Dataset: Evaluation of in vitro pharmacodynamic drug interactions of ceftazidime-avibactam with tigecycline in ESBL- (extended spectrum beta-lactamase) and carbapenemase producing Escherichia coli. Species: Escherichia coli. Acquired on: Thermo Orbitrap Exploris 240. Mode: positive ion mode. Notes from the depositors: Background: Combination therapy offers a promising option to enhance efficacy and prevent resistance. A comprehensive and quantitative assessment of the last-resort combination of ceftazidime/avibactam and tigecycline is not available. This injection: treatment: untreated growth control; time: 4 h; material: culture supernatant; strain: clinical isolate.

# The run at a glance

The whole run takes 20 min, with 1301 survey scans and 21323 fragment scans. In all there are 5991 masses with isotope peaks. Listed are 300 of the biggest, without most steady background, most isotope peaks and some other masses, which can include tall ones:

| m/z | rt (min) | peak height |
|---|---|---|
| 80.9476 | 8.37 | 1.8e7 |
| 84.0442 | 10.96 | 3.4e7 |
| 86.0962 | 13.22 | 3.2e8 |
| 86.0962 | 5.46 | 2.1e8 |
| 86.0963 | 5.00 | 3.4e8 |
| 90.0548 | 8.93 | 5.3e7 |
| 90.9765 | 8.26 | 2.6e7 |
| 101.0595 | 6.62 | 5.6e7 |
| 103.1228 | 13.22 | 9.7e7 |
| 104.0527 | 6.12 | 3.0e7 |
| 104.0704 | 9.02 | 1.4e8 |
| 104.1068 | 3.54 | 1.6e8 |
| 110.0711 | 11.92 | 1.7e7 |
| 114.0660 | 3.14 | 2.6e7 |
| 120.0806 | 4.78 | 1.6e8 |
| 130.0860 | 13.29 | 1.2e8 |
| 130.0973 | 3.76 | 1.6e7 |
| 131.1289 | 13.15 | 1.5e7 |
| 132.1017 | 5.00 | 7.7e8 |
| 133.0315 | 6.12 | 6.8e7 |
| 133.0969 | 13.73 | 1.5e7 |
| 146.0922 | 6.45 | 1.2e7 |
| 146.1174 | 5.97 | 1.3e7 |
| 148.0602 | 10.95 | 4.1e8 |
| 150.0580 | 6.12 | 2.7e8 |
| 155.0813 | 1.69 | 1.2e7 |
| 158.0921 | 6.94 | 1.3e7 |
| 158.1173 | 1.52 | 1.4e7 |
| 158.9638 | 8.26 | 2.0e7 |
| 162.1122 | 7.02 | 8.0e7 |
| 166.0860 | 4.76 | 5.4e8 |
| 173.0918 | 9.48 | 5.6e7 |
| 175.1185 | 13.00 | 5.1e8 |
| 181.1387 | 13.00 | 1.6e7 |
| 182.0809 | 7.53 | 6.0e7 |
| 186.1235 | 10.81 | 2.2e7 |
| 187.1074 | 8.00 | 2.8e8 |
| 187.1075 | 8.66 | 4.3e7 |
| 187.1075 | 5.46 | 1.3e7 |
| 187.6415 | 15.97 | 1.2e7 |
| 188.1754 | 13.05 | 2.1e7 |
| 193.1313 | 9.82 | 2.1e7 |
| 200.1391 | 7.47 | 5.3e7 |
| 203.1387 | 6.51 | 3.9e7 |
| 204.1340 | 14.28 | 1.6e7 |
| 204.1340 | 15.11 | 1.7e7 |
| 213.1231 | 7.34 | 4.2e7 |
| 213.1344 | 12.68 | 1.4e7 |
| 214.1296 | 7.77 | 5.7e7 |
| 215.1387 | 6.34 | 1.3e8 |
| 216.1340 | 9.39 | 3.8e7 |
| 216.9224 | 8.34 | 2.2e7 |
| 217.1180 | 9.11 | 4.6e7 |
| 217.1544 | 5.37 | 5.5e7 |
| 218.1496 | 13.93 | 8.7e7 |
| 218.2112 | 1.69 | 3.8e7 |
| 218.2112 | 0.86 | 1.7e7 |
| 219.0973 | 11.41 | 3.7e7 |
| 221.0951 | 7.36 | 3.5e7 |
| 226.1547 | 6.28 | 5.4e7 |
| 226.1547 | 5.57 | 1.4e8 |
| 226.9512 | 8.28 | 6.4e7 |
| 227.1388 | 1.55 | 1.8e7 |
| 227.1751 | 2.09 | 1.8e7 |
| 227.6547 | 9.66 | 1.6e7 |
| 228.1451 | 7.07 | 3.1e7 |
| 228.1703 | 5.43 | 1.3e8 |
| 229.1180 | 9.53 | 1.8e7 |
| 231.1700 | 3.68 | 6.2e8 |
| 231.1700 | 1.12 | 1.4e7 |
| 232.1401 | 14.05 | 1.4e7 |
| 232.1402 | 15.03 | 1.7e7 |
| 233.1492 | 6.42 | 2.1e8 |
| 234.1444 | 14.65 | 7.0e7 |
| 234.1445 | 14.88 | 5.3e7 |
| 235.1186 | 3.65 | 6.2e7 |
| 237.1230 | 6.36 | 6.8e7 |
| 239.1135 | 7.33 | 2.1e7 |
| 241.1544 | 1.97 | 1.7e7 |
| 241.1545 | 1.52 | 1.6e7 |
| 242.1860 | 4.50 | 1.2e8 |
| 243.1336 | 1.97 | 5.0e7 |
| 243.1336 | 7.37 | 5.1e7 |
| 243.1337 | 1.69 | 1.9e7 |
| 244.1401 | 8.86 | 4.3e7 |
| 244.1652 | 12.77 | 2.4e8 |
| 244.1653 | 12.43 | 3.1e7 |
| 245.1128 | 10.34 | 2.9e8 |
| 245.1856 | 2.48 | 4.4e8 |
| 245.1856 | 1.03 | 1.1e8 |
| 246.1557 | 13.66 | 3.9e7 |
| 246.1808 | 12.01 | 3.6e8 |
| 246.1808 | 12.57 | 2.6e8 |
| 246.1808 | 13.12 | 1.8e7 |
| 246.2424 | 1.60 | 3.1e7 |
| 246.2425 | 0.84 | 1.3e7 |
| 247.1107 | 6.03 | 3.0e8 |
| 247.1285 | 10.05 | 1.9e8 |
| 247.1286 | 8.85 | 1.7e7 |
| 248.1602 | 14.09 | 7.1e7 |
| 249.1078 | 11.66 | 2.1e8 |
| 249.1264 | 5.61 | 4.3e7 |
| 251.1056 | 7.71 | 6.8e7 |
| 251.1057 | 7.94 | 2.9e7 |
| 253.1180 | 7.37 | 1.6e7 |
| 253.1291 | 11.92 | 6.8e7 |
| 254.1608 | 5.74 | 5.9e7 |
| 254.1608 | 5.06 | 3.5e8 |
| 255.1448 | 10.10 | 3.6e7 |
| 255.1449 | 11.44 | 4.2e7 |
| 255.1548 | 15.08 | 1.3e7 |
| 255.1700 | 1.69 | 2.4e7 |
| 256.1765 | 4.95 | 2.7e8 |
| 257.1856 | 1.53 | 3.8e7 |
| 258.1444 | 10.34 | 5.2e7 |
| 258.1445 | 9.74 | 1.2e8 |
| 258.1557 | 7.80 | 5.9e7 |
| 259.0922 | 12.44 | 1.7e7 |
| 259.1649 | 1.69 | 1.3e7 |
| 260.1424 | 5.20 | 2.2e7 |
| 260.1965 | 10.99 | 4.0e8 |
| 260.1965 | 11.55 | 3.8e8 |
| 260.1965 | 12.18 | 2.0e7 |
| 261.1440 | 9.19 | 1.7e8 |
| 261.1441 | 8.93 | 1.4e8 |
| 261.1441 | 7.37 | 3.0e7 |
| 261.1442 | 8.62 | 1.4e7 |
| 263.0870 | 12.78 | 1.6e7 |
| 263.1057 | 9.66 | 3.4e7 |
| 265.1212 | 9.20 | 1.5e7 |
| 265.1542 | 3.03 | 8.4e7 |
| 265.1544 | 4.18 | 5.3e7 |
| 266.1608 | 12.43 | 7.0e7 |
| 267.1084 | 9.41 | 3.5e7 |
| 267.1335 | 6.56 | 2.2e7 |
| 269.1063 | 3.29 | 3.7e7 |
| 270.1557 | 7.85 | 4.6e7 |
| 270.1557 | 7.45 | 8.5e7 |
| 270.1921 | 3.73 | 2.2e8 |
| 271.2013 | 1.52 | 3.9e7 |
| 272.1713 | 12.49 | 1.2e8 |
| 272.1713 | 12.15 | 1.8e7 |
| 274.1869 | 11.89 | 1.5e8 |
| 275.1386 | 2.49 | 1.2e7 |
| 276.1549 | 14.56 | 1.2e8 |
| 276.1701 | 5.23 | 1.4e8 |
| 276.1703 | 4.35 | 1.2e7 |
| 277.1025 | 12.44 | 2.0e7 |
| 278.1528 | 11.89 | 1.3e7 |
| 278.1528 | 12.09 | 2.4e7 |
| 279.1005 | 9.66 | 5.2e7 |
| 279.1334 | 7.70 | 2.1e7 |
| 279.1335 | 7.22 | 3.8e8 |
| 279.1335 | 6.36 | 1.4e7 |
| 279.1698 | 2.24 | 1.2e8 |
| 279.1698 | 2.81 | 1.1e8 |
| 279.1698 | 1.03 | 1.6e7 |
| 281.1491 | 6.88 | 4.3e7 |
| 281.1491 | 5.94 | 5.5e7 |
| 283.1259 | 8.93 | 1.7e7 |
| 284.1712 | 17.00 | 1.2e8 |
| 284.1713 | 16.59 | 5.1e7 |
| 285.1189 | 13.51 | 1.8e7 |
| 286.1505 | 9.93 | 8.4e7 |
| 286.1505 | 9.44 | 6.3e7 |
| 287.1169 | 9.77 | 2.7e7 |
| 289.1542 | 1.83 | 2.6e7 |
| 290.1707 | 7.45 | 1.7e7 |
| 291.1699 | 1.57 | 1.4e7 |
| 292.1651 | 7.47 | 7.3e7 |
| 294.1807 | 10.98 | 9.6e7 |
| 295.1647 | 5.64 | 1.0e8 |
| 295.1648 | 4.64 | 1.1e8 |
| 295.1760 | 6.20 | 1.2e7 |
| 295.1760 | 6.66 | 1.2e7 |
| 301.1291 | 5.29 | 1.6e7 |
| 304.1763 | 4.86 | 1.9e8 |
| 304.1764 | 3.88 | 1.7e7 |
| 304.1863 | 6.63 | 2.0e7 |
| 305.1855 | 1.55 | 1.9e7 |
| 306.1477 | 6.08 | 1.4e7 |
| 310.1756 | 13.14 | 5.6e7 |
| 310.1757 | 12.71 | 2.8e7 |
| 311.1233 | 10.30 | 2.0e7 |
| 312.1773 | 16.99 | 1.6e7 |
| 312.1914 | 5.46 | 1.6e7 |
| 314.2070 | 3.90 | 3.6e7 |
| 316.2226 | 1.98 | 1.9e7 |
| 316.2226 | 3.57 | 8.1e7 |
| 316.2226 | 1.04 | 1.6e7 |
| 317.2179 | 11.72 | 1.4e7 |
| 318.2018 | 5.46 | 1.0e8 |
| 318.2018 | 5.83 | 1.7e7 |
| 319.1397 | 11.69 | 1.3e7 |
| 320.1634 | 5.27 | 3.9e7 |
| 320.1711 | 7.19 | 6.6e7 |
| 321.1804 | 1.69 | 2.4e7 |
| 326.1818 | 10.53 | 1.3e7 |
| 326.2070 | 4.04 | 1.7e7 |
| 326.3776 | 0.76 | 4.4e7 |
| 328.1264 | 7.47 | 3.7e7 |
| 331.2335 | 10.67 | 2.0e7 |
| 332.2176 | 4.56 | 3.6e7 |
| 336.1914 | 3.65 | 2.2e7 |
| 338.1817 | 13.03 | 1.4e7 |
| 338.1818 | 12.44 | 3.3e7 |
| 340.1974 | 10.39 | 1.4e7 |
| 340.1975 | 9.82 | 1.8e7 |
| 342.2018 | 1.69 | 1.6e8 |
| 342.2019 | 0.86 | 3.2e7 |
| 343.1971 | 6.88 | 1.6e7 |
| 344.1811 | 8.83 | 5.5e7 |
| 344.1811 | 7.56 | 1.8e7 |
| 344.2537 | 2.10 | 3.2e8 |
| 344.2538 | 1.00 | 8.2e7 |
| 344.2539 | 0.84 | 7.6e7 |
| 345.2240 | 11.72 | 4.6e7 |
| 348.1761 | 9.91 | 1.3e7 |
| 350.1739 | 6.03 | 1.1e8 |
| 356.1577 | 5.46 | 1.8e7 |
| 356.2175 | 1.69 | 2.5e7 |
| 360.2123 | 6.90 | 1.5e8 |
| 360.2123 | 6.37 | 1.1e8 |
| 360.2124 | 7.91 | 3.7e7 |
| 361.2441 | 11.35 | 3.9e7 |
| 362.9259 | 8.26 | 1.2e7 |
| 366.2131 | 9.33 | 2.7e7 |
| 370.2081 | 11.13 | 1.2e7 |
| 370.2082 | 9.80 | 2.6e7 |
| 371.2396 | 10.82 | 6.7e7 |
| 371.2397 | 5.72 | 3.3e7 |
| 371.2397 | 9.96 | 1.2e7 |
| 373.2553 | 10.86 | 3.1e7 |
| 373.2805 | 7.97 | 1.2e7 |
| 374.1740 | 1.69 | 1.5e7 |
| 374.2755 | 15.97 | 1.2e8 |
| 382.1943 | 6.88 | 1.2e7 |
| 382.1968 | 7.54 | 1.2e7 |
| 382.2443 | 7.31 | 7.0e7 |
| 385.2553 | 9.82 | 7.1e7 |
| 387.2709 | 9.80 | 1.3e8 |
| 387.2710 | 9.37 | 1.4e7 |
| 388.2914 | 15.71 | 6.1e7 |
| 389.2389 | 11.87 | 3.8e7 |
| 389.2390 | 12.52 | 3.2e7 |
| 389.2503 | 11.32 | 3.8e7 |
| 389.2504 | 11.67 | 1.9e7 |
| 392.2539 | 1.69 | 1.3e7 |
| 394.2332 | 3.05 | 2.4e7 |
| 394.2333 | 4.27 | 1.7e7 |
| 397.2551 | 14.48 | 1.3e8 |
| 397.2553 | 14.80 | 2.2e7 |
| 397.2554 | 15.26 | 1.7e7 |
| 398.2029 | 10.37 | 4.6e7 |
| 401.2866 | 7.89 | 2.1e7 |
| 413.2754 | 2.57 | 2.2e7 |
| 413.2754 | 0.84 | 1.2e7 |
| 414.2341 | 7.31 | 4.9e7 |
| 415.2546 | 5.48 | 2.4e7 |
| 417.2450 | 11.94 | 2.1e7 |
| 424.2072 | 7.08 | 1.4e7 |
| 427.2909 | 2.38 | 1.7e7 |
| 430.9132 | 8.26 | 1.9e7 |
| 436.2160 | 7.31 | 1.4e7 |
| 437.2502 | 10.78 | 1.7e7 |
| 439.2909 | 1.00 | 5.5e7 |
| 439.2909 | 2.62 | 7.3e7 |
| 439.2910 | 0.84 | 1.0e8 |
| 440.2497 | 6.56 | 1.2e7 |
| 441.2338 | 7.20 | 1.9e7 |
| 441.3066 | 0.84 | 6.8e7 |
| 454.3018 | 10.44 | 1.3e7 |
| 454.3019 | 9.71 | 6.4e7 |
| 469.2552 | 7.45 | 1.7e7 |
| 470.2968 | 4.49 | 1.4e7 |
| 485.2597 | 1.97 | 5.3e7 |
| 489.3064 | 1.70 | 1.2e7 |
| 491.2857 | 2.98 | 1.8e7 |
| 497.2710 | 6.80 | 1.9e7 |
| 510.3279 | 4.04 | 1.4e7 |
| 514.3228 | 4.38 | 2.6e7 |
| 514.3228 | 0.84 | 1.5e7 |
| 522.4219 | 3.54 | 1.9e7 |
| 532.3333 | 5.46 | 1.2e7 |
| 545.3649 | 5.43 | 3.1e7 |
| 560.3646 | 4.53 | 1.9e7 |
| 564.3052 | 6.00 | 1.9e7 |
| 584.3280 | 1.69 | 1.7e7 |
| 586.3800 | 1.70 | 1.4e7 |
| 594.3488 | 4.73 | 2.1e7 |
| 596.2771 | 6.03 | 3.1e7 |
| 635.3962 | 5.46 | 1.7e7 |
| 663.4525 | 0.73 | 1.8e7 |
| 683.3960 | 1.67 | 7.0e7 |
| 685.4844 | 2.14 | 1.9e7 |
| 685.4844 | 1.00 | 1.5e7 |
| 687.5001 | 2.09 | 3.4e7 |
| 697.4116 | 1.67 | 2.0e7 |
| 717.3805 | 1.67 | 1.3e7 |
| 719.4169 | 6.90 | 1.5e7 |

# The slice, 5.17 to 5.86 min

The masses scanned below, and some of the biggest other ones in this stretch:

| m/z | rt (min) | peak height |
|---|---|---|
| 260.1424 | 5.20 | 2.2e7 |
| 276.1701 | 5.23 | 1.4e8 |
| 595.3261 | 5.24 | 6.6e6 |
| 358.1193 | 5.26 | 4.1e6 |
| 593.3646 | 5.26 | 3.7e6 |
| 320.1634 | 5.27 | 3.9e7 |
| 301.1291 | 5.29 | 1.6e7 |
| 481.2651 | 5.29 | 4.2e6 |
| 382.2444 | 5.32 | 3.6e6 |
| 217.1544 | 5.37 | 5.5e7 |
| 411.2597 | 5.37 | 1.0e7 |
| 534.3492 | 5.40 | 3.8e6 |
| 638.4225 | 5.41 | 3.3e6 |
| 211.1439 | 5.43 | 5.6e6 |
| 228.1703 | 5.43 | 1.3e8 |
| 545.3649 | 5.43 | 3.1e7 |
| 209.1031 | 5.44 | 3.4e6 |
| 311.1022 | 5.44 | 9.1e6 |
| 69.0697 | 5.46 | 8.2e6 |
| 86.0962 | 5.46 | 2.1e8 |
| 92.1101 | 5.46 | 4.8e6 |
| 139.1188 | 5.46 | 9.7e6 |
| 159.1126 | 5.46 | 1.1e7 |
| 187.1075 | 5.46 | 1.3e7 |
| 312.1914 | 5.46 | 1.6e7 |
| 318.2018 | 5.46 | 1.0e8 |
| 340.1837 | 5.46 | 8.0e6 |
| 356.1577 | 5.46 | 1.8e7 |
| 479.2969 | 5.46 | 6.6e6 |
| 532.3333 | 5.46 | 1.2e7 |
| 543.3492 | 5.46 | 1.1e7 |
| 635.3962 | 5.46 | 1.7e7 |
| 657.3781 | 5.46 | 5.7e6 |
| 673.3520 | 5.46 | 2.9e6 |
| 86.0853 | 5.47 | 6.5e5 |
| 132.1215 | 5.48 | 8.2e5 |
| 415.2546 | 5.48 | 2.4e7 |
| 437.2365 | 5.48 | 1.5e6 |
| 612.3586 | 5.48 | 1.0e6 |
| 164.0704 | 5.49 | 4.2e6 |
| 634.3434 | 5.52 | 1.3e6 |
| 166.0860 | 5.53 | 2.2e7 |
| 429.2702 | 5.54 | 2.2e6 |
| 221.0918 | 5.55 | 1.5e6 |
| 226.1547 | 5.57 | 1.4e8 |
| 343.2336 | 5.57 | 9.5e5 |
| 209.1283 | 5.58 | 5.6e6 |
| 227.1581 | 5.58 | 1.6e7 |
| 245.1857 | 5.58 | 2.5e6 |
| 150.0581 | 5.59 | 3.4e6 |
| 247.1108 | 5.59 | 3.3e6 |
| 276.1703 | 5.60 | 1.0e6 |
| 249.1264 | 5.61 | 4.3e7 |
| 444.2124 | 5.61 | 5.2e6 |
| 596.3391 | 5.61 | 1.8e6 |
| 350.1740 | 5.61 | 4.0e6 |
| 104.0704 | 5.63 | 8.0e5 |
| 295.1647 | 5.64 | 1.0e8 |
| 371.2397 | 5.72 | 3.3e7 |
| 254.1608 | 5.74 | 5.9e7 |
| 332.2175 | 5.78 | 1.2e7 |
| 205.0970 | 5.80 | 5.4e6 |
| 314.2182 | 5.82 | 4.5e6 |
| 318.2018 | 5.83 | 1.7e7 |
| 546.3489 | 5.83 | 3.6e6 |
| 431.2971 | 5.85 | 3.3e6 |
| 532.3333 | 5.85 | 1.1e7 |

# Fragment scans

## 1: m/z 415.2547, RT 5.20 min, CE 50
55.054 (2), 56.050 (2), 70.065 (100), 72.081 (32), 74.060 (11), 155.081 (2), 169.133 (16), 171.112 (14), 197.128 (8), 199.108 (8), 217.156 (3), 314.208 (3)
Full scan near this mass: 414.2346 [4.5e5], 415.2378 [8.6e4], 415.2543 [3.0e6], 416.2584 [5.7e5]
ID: Likely formula C19H34N4O6 ([M+H]+, ion C19H35N4O6+). Confidence 1.00. Likely class: Polypeptides.
Peak formulas, by exact mass: 199.108 C9H15N2O3+; 197.128 C10H17N2O2+; 171.112 C8H15N2O2+; 169.133 C9H17N2O+; 74.060 C3H8NO+; 72.081 C4H10N+; 70.065 C4H8N+
Chance of each structure for C19H34N4O6 [M+H]+: CC(C)C(NC(=O)C(NC(=O)C1CCCN1C(=O)C(N)C(C)O)C(C)C)C(=O)O (in silico): 21%; not listed: 79%

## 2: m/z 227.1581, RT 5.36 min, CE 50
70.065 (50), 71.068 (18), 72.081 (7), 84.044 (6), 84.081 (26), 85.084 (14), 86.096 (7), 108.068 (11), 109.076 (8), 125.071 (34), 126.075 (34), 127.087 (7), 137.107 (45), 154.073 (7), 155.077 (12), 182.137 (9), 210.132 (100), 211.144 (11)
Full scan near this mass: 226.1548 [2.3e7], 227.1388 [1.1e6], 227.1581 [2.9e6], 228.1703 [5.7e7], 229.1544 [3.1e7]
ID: The ion is C11H20N3O2+. What was isolated is the M+1 isotope of that ion.

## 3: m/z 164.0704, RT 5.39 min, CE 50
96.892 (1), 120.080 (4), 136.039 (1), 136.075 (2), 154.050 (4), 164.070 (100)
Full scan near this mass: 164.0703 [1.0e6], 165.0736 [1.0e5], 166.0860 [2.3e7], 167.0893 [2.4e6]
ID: The ion is C9H10NO2+. Confidence 0.99.
Peak formulas, by exact mass: 164.070 C9H10NO2+ precursor; 136.075 C8H10NO+ loss of CO; 136.039 C7H6NO2+ loss of C2H4; 120.080 C8H10N+ loss of CO2

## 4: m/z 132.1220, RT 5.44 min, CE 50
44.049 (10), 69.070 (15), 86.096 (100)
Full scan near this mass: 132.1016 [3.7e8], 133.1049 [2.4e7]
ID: Unknown. The spectrum may be mixed.

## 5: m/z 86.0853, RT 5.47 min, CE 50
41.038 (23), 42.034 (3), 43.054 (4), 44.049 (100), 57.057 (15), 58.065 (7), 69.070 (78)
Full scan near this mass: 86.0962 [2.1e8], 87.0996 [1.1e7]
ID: Small ions: 58.065 C3H8N+, 44.049 C2H6N+, 41.038 C3H5+. The spectrum may be mixed.

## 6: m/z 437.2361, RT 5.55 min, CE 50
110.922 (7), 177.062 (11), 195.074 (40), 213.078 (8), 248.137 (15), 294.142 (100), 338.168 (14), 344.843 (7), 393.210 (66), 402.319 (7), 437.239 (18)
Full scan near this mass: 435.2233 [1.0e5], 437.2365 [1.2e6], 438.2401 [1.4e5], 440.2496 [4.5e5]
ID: This mass peaks at the same time as that of scan 1, and together they fit one molecule, C19H34N4O6, as [M+H]+ there and [M+Na]+ here. The ion is then C19H34N4NaO6+.
Peak formulas, by exact mass: 437.239 C19H34N4NaO6+ precursor; 393.210 C17H30N4NaO5+ loss of C2H4O; 338.168 C14H25N3NaO5+ loss of C5H9NO; 294.142 C12H21N3NaO4+ loss of C7H13NO2; 248.137 C11H19N3NaO2+ loss of C8H15NO4; 213.078 C11H9N4O+; 195.074 C7H12N2NaO3+
Chance of each structure for C19H34N4O6 [M+Na]+: CC(C)C(NC(=O)C(NC(=O)C1CCCN1C(=O)C(N)C(C)O)C(C)C)C(=O)O (in silico): 12%; CC(C)C(N)C(=O)N1CCCC1C(=O)NC(C(=O)NC(C(=O)O)C(C)C)C(C)O (in silico): 4%; not listed: 84%

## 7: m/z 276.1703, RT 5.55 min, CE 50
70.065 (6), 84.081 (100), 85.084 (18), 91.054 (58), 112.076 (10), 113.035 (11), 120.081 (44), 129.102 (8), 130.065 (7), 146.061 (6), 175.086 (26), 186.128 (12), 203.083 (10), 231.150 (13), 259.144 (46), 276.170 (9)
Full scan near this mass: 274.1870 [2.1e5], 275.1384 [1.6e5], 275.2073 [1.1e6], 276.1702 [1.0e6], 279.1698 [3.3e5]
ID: Likely formula C15H21N3O2 ([M+H]+, ion C15H22N3O2+). Confidence 0.96. Likely class: Carboxylic acids and derivatives.
Peak formulas, by exact mass: 276.170 C15H22N3O2+ precursor; 259.144 C15H19N2O2+ loss of NH3; 231.150 C14H19N2O+ loss of CH3NO; 186.128 C13H16N+ loss of C2H6N2O2; 175.086 C10H11N2O+ loss of C5H11NO; 146.061 C9H8NO+ loss of C6H14N2O; 130.065 C9H8N+ loss of C6H14N2O2; 129.102 C6H13N2O+ loss of C9H9NO; 120.081 C8H10N+ loss of C7H12N2O2; 113.035 C4H5N2O2+ loss of C11H17N; 112.076 C6H10NO+ loss of C9H12N2O; 91.054 C7H7+ loss of C8H15N3O2; 84.081 C5H10N+ loss of C10H12N2O2; 70.065 C4H8N+
Chance of each structure for C15H21N3O2 [M+H]+: 3-(4-aminobutyl)-6-benzylpiperazine-2,5-dione, NCCCCC1NC(=O)C(Cc2ccccc2)NC1=O: 17%; CC(C)(N)CC1NC(=O)C(Cc2ccccc2)NC1=O (in silico): 5%; not listed: 78%

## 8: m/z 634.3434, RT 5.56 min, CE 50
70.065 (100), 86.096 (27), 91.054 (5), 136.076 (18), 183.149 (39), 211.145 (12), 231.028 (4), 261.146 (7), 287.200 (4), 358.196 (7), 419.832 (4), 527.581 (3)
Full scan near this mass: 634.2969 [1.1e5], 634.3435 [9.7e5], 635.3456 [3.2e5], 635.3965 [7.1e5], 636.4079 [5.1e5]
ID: Likely formula C31H47N5O9 ([M+H]+, ion C31H48N5O9+). Confidence 0.99. Likely class: Polypeptides.
Peak formulas, by exact mass: 358.196 C16H28N3O6+; 211.145 C11H19N2O2+; 183.149 C10H19N2O+; 136.076 C8H10NO+; 91.054 C7H7+; 86.096 C5H12N+; 70.065 C4H8N+

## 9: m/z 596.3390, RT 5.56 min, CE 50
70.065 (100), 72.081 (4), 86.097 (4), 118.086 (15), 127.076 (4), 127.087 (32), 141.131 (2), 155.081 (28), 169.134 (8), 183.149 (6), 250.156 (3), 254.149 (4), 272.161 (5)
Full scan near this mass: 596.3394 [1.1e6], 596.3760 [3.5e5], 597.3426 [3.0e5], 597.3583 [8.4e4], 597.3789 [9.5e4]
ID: Likely formula C27H45N7O8 ([M+H]+, ion C27H46N7O8+). Confidence 0.93. Likely class: Polypeptides.
Peak formulas, by exact mass: 254.149 C12H20N3O3+; 183.149 C10H19N2O+; 169.134 C9H17N2O+; 155.081 C7H11N2O2+; 127.087 C6H11N2O+; 127.076 C7H11O2+; 118.086 C5H12NO2+; 70.065 C4H8N+
Chance of each structure for C27H45N7O8 [M+H]+: CC(C)CC(NC(=O)C1CCCN1C(=O)CN)C(=O)NCC(=O)N1CCCC1C(=O)NC(C(=O)NCC(=O)O)C(C)C (in silico): 10%; not listed: 90%

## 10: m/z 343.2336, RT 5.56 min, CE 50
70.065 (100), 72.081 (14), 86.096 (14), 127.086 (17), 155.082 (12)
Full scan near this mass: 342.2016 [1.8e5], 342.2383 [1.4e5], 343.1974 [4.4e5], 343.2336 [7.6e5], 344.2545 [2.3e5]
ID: Likely formula C16H30N4O4 ([M+H]+, ion C16H31N4O4+). Confidence 0.76.
Peak formulas, by exact mass: 155.082 C7H11N2O2+ loss of C9H20N2O2; 127.086 C6H11N2O+; 86.096 C5H12N+; 72.081 C4H10N+; 70.065 C4H8N+

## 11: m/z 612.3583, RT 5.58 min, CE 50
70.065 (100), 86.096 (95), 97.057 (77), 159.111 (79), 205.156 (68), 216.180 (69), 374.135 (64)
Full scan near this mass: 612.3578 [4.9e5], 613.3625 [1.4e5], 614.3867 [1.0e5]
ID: C31H44F2N9O2+ fits the precursor's mass; [M+H]+ of C31H43F2N9O2. Structure not assigned.
Peak formulas, by exact mass: 97.057 C2H7F2N2+; 86.096 C5H12N+; 70.065 C4H8N+

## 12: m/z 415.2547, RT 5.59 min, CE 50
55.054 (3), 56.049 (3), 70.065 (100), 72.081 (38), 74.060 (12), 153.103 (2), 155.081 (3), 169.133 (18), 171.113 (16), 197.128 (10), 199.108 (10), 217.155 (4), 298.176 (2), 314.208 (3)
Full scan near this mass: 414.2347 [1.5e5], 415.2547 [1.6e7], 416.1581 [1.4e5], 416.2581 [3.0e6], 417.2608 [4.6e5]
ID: Likely formula C19H34N4O6 ([M+H]+, ion C19H35N4O6+). Confidence 1.00. Likely class: Polypeptides.
Peak formulas, by exact mass: 199.108 C9H15N2O3+; 197.128 C10H17N2O2+; 171.113 C8H15N2O2+; 169.133 C9H17N2O+; 74.060 C3H8NO+; 72.081 C4H10N+; 70.065 C4H8N+
Chance of each structure for C19H34N4O6 [M+H]+: CC(C)C(NC(=O)C(NC(=O)C1CCCN1C(=O)C(N)C(C)O)C(C)C)C(=O)O (in silico): 21%; not listed: 79%

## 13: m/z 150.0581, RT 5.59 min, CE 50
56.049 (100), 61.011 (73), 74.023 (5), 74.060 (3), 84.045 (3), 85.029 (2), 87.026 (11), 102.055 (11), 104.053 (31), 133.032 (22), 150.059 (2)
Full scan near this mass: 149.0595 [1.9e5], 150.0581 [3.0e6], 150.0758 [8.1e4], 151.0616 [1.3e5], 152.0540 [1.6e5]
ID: Putatively Methionine (C5H11NO2S, [M+H]+): CSCCC(N)C(=O)O. Compound class: Organic acids and derivatives > Carboxylic acids and derivatives.
Peak formulas, by exact mass: 150.059 C5H12NO2S+ precursor; 133.032 C5H9O2S+ loss of NH3; 104.053 C4H10NS+ loss of CH2O2; 102.055 C4H8NO2+ loss of CH4S; 87.026 C4H7S+ loss of CH5NO2; 85.029 C4H5O2+; 84.045 C4H6NO+; 74.060 C3H8NO+ loss of C2H4OS; 74.023 C2H4NO2+ loss of C3H8S; 61.011 C2H5S+ loss of C3H7NO2; 56.049 C3H6N+ loss of C2H6O2S

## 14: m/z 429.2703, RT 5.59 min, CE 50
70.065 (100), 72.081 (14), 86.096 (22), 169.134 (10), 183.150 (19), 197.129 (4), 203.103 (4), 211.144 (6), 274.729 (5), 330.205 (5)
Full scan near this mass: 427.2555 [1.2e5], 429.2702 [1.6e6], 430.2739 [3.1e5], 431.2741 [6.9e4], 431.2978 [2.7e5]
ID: Likely formula C20H36N4O6 ([M+H]+, ion C20H37N4O6+). Confidence 0.99. Likely class: Polypeptides.
Peak formulas, by exact mass: 211.144 C11H19N2O2+; 197.129 C10H17N2O2+; 183.150 C10H19N2O+; 169.134 C9H17N2O+; 86.096 C5H12N+; 72.081 C4H10N+; 70.065 C4H8N+
Chance of each structure for C20H36N4O6 [M+H]+: CCC(C)C(NC(=O)C1CCCN1C(=O)C(N)C(C)C)C(=O)NC(C(=O)O)C(C)O (in silico): 8%; CC(C)CC(NC(=O)C1CCCN1C(=O)C(N)C(C)C)C(=O)NC(C(=O)O)C(C)O (in silico): 4%; not listed: 88%

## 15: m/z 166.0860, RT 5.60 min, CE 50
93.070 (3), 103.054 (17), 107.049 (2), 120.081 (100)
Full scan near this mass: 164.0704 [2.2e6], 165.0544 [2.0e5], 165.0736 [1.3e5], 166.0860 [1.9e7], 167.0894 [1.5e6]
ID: Phenylalanine, C9H11NO2, [M+H]+, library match (level 2). SMILES NC(Cc1ccccc1)C(=O)O. Belongs to Organic acids and derivatives > Carboxylic acids and derivatives.
Peak formulas, by exact mass: 120.081 C8H10N+ loss of CH2O2; 107.049 C7H7O+ loss of C2H5NO; 103.054 C8H7+ loss of CH5NO2; 93.070 C7H9+ loss of C2H3NO2

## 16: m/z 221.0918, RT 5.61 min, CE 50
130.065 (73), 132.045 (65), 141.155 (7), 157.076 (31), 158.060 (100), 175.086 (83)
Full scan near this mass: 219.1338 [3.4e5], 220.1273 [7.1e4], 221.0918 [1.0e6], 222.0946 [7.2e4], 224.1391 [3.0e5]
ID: Likely formula C11H12N2O3 ([M+H]+, ion C11H13N2O3+). Confidence 0.95. Likely class: Indoles and derivatives.
Peak formulas, by exact mass: 175.086 C10H11N2O+ loss of CH2O2; 158.060 C10H8NO+ loss of CH5NO2; 157.076 C10H9N2+ loss of CH2O2 + H2O; 132.045 C8H6NO+ loss of C3H7NO2; 130.065 C9H8N+ loss of C2H5NO3
Chance of each structure for C11H12N2O3 [M+H]+: Oxindolylalanine, NC(CC1C(=O)Nc2ccccc21)C(=O)O: 37%; O=C(O)C1CC2c3ccccc3NOC2N1: 4%; 2-(3-amino-2-oxo-3,4-dihydro-1H-quinolin-4-yl)acetic acid, NC1C(=O)Nc2ccccc2C1CC(=O)O: 4%; O=C(O)C1CC2(O)c3ccccc3NC2N1: 3%; not listed: 52%

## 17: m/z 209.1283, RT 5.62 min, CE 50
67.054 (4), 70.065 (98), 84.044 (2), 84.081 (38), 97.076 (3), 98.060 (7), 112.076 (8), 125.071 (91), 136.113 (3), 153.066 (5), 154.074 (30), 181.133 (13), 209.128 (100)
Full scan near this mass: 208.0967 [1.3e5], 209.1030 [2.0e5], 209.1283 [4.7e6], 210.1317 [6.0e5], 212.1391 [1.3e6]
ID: The ion is C11H17N2O2+. Confidence 0.99. Likely class: Carboxylic acids and derivatives.
Peak formulas, by exact mass: 209.128 C11H17N2O2+ precursor; 181.133 C10H17N2O+ loss of CO; 154.074 C7H10N2O2+•; 153.066 C7H9N2O2+ loss of C4H8; 125.071 C6H9N2O+ loss of C5H8O; 112.076 C6H10NO+ loss of C5H7NO; 98.060 C5H8NO+ loss of C6H9NO; 84.081 C5H10N+ loss of C6H7NO2; 70.065 C4H8N+ loss of C7H9NO2

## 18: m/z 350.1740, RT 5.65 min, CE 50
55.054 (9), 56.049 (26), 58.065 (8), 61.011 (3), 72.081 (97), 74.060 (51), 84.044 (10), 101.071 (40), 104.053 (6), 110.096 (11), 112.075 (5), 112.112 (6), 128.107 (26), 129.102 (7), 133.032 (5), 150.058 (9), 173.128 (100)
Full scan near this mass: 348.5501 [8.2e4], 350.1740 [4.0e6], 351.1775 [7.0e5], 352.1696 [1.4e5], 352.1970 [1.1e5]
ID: [M+H]+ of C14H27N3O5S; a weak lead is Thr-Val-Met, CSCCC(NC(=O)C(NC(=O)C(N)C(C)O)C(C)C)C(=O)O or something close to it. Confidence 0.68. Likely class: Carboxylic acids and derivatives.
Peak formulas, by exact mass: 173.128 C8H17N2O2+ loss of C6H11NO3S; 150.058 C5H12NO2S+; 133.032 C5H9O2S+; 129.102 C6H13N2O+; 128.107 C7H14NO+; 112.112 C7H14N+; 112.075 C6H10NO+; 110.096 C7H12N+; 104.053 C4H10NS+; 101.071 C4H9N2O+; 84.044 C4H6NO+; 74.060 C3H8NO+; 72.081 C4H10N+; 58.065 C3H8N+; 56.049 C3H6N+; 55.054 C4H7+

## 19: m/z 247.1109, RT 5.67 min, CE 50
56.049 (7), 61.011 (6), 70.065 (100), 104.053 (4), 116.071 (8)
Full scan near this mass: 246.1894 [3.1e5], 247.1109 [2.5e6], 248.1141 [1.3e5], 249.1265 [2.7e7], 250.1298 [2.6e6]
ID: Likely Methionylproline, CSCCC(N)C(=O)N1CCCC1C(=O)O or a close isomer (C10H18N2O3S, [M+H]+). Confidence 0.73. Likely class: Carboxylic acids and derivatives.
Peak formulas, by exact mass: 116.071 C5H10NO2+ loss of C5H9NOS; 104.053 C4H10NS+ loss of C6H9NO3; 70.065 C4H8N+ loss of C6H11NO3S; 61.011 C2H5S+ loss of C8H14N2O3; 56.049 C3H6N+ loss of C7H13NO3S

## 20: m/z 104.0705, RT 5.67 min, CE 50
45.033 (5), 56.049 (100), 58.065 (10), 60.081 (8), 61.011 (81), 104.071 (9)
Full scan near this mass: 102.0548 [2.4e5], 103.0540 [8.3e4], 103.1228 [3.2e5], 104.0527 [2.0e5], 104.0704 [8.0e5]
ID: Likely formula C4H9NO2 ([M+H]+, ion C4H10NO2+). Confidence 0.85.
Peak formulas, by exact mass: 104.071 C4H10NO2+ precursor; 60.081 C3H10N+ loss of CO2; 58.065 C3H8N+ loss of CH2O2; 56.049 C3H6N+ loss of CH4O2; 45.033 C2H5O+ loss of C2H5NO
Chance of each structure for C4H9NO2 [M+H]+: (3-aminooxetan-3-yl)methanol, NC1(CO)COC1: 11%; not listed: 89%

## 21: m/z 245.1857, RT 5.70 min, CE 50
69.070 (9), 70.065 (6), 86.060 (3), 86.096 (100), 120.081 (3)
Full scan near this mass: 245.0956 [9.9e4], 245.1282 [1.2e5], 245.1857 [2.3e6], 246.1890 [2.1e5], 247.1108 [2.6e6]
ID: [M+H]+ of C12H24N2O3; a weak lead is H-Leu-Ile-OH, CCC(C)C(NC(=O)C(N)CC(C)C)C(=O)O or something close to it. Confidence 0.57. Likely class: Carboxylic acids and derivatives.
Peak formulas, by exact mass: 86.096 C5H12N+ loss of C7H13NO3; 70.065 C4H8N+ loss of C8H17NO3; 69.070 C5H9+ loss of C7H16N2O3

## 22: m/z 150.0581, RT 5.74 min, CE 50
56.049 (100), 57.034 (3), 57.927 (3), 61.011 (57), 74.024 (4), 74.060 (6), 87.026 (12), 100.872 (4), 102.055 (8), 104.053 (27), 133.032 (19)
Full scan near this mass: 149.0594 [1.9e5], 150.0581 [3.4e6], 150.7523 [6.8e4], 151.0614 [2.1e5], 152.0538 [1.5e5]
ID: [M+H]+ of Methionine (C5H11NO2S); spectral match. CSCCC(N)C(=O)O. Compound class: Organic acids and derivatives > Carboxylic acids and derivatives.
Peak formulas, by exact mass: 133.032 C5H9O2S+ loss of NH3; 104.053 C4H10NS+ loss of CH2O2; 102.055 C4H8NO2+ loss of CH4S; 87.026 C4H7S+ loss of CH5NO2; 74.060 C3H8NO+ loss of C2H4OS; 74.024 C2H4NO2+ loss of C3H8S; 61.011 C2H5S+ loss of C3H7NO2; 57.034 C3H5O+ loss of C2H7NOS; 56.049 C3H6N+ loss of C2H6O2S

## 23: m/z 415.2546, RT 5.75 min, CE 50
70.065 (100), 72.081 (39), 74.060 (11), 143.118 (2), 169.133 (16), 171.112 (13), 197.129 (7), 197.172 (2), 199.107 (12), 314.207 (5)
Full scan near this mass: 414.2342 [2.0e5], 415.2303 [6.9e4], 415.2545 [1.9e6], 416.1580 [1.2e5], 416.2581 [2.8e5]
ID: Likely formula C19H34N4O6 ([M+H]+, ion C19H35N4O6+). Confidence 1.00. Likely class: Polypeptides.
Peak formulas, by exact mass: 314.207 C15H28N3O4+ loss of C4H7NO2; 199.107 C9H15N2O3+; 197.129 C10H17N2O2+; 171.112 C8H15N2O2+; 169.133 C9H17N2O+; 74.060 C3H8NO+; 72.081 C4H10N+; 70.065 C4H8N+
Chance of each structure for C19H34N4O6 [M+H]+: CC(C)C(NC(=O)C(NC(=O)C1CCCN1C(=O)C(N)C(C)O)C(C)C)C(=O)O (in silico): 21%; not listed: 79%

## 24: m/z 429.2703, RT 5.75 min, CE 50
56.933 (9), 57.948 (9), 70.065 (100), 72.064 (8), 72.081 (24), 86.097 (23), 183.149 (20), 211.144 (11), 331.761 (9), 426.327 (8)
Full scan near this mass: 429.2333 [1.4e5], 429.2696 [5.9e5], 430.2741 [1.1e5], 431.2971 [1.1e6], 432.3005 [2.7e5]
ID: Likely formula C20H36N4O6 ([M+H]+, ion C20H37N4O6+). Confidence 0.96. Likely class: Polypeptides.
Peak formulas, by exact mass: 211.144 C11H19N2O2+; 183.149 C10H19N2O+; 86.097 C5H12N+; 72.081 C4H10N+; 70.065 C4H8N+
Chance of each structure for C20H36N4O6 [M+H]+: CCC(C)C(NC(=O)C1CCCN1C(=O)C(N)C(C)C)C(=O)NC(C(=O)O)C(C)O (in silico): 8%; CC(C)CC(NC(=O)C1CCCN1C(=O)C(N)C(C)C)C(=O)NC(C(=O)O)C(C)O (in silico): 4%; not listed: 88%

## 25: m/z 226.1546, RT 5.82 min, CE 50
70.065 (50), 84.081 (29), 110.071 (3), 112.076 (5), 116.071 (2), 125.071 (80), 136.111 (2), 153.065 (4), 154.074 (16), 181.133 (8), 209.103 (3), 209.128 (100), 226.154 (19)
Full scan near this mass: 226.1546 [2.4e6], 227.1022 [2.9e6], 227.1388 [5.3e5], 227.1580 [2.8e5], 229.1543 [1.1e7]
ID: Likely formula C11H19N3O2 ([M+H]+, ion C11H20N3O2+). Confidence 0.83. Likely class: Carboxylic acids and derivatives.
Peak formulas, by exact mass: 226.154 C11H20N3O2+ precursor; 209.128 C11H17N2O2+ loss of NH3; 181.133 C10H17N2O+ loss of CH3NO; 154.074 C7H10N2O2+•; 125.071 C6H9N2O+ loss of C5H11NO; 112.076 C6H10NO+ loss of C5H10N2O; 84.081 C5H10N+ loss of C6H10N2O2; 70.065 C4H8N+ loss of C7H12N2O2

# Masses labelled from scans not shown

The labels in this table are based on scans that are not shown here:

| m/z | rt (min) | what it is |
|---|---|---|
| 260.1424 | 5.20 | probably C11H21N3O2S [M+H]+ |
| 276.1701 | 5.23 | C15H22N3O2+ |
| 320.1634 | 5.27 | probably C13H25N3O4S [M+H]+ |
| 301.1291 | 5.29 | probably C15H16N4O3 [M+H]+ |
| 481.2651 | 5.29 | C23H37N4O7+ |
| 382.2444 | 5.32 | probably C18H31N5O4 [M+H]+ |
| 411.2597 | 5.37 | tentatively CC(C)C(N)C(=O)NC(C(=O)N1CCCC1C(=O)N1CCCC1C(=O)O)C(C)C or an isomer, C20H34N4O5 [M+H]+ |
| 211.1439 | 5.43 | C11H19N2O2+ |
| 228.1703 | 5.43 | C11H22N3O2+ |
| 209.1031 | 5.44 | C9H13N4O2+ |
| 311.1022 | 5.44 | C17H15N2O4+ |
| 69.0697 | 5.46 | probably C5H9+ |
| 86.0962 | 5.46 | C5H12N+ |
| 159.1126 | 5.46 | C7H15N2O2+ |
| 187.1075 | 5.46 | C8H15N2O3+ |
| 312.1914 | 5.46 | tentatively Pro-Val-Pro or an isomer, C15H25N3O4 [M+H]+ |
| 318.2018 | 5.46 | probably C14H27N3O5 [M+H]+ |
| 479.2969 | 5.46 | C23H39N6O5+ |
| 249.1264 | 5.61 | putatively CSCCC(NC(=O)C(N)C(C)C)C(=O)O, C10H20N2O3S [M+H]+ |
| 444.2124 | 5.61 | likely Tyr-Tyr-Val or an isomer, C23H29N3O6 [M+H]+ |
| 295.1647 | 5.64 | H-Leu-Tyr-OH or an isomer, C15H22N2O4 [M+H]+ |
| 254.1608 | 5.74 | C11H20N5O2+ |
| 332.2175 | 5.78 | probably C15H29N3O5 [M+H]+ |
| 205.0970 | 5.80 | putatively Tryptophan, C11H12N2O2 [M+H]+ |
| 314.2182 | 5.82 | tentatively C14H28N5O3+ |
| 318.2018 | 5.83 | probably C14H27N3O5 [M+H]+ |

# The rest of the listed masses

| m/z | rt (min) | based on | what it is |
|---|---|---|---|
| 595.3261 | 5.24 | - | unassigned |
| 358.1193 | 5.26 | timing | probably [M+K]+ of the molecule that gives 320.1634 (C13H25N3O4S) |
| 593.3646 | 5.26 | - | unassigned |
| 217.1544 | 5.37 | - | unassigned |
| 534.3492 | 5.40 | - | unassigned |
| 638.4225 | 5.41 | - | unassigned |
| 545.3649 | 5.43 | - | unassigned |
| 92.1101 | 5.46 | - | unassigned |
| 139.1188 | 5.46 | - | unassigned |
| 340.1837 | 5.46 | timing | probably [M+Na]+ of the molecule that gives 318.2018 (C14H27N3O5) |
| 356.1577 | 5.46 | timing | probably [M+K]+ of the molecule that gives 318.2018 (C14H27N3O5) |
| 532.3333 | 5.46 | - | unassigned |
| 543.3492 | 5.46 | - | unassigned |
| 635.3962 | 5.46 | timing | probably [2M+H]+ of the molecule that gives 318.2018 (C14H27N3O5) |
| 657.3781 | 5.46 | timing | probably [2M+Na]+ of the molecule that gives 318.2018 (C14H27N3O5) |
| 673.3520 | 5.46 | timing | probably [2M+K]+ of the molecule that gives 318.2018 (C14H27N3O5) |
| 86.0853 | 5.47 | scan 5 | unassigned |
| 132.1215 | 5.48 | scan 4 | unassigned |
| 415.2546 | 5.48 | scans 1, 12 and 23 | probably C19H34N4O6 [M+H]+ |
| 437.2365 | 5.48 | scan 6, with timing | probably [M+Na]+ of the molecule that gives 415.2546 (C19H34N4O6) |
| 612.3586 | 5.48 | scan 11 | probably C31H43F2N9O2 [M+H]+ |
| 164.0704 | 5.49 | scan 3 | C9H10NO2+ |
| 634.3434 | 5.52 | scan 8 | probably C31H47N5O9 [M+H]+ |
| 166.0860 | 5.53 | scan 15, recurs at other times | putatively Phenylalanine, C9H11NO2 [M+H]+ (perhaps background, or a peak's tail) |
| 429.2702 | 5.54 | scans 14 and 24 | probably C20H36N4O6 [M+H]+ |
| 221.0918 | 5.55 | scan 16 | probably C11H12N2O3 [M+H]+ |
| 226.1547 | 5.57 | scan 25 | probably C11H19N3O2 [M+H]+ |
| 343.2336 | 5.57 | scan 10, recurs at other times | probably C16H30N4O4 [M+H]+ (perhaps background, or a peak's tail) |
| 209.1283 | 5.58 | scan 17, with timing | probably [M+H-NH3]+ of the molecule that gives 226.1547 (C11H19N3O2) |
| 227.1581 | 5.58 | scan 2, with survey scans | probably an isotope peak of 226.1547 |
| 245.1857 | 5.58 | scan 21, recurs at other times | tentatively H-Leu-Ile-OH or an isomer, C12H24N2O3 [M+H]+ (perhaps background, or a peak's tail) |
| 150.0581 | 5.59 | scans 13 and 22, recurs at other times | putatively Methionine, C5H11NO2S [M+H]+ (perhaps background, or a peak's tail) |
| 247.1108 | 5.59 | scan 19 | likely Methionylproline or an isomer, C10H18N2O3S [M+H]+ |
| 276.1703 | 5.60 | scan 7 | probably C15H21N3O2 [M+H]+ |
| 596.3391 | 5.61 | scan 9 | probably C27H45N7O8 [M+H]+ |
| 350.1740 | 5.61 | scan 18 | tentatively Thr-Val-Met or an isomer, C14H27N3O5S [M+H]+ |
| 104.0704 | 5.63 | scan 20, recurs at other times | probably C4H9NO2 [M+H]+ (perhaps background, or a peak's tail) |
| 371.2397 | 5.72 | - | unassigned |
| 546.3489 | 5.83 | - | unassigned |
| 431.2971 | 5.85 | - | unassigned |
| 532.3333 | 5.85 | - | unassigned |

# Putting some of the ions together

- At 5.27 min, 2 masses probably come from one molecule, C13H25N3O4S: 320.1634 [M+H]+ and 358.1193 [M+K]+.
- At 5.46 min, 6 masses probably come from one molecule, C14H27N3O5: 318.2018 [M+H]+, 340.1837 [M+Na]+, 356.1577 [M+K]+, 635.3962 [2M+H]+, 657.3781 [2M+Na]+ and 673.3520 [2M+K]+.
- At 5.48 min, 2 masses probably come from one molecule, C19H34N4O6: 415.2546 [M+H]+ and 437.2365 [M+Na]+.
- At 5.57 min, 2 masses probably come from one molecule, C11H19N3O2: 226.1547 [M+H]+ and 209.1283 [M+H-NH3]+.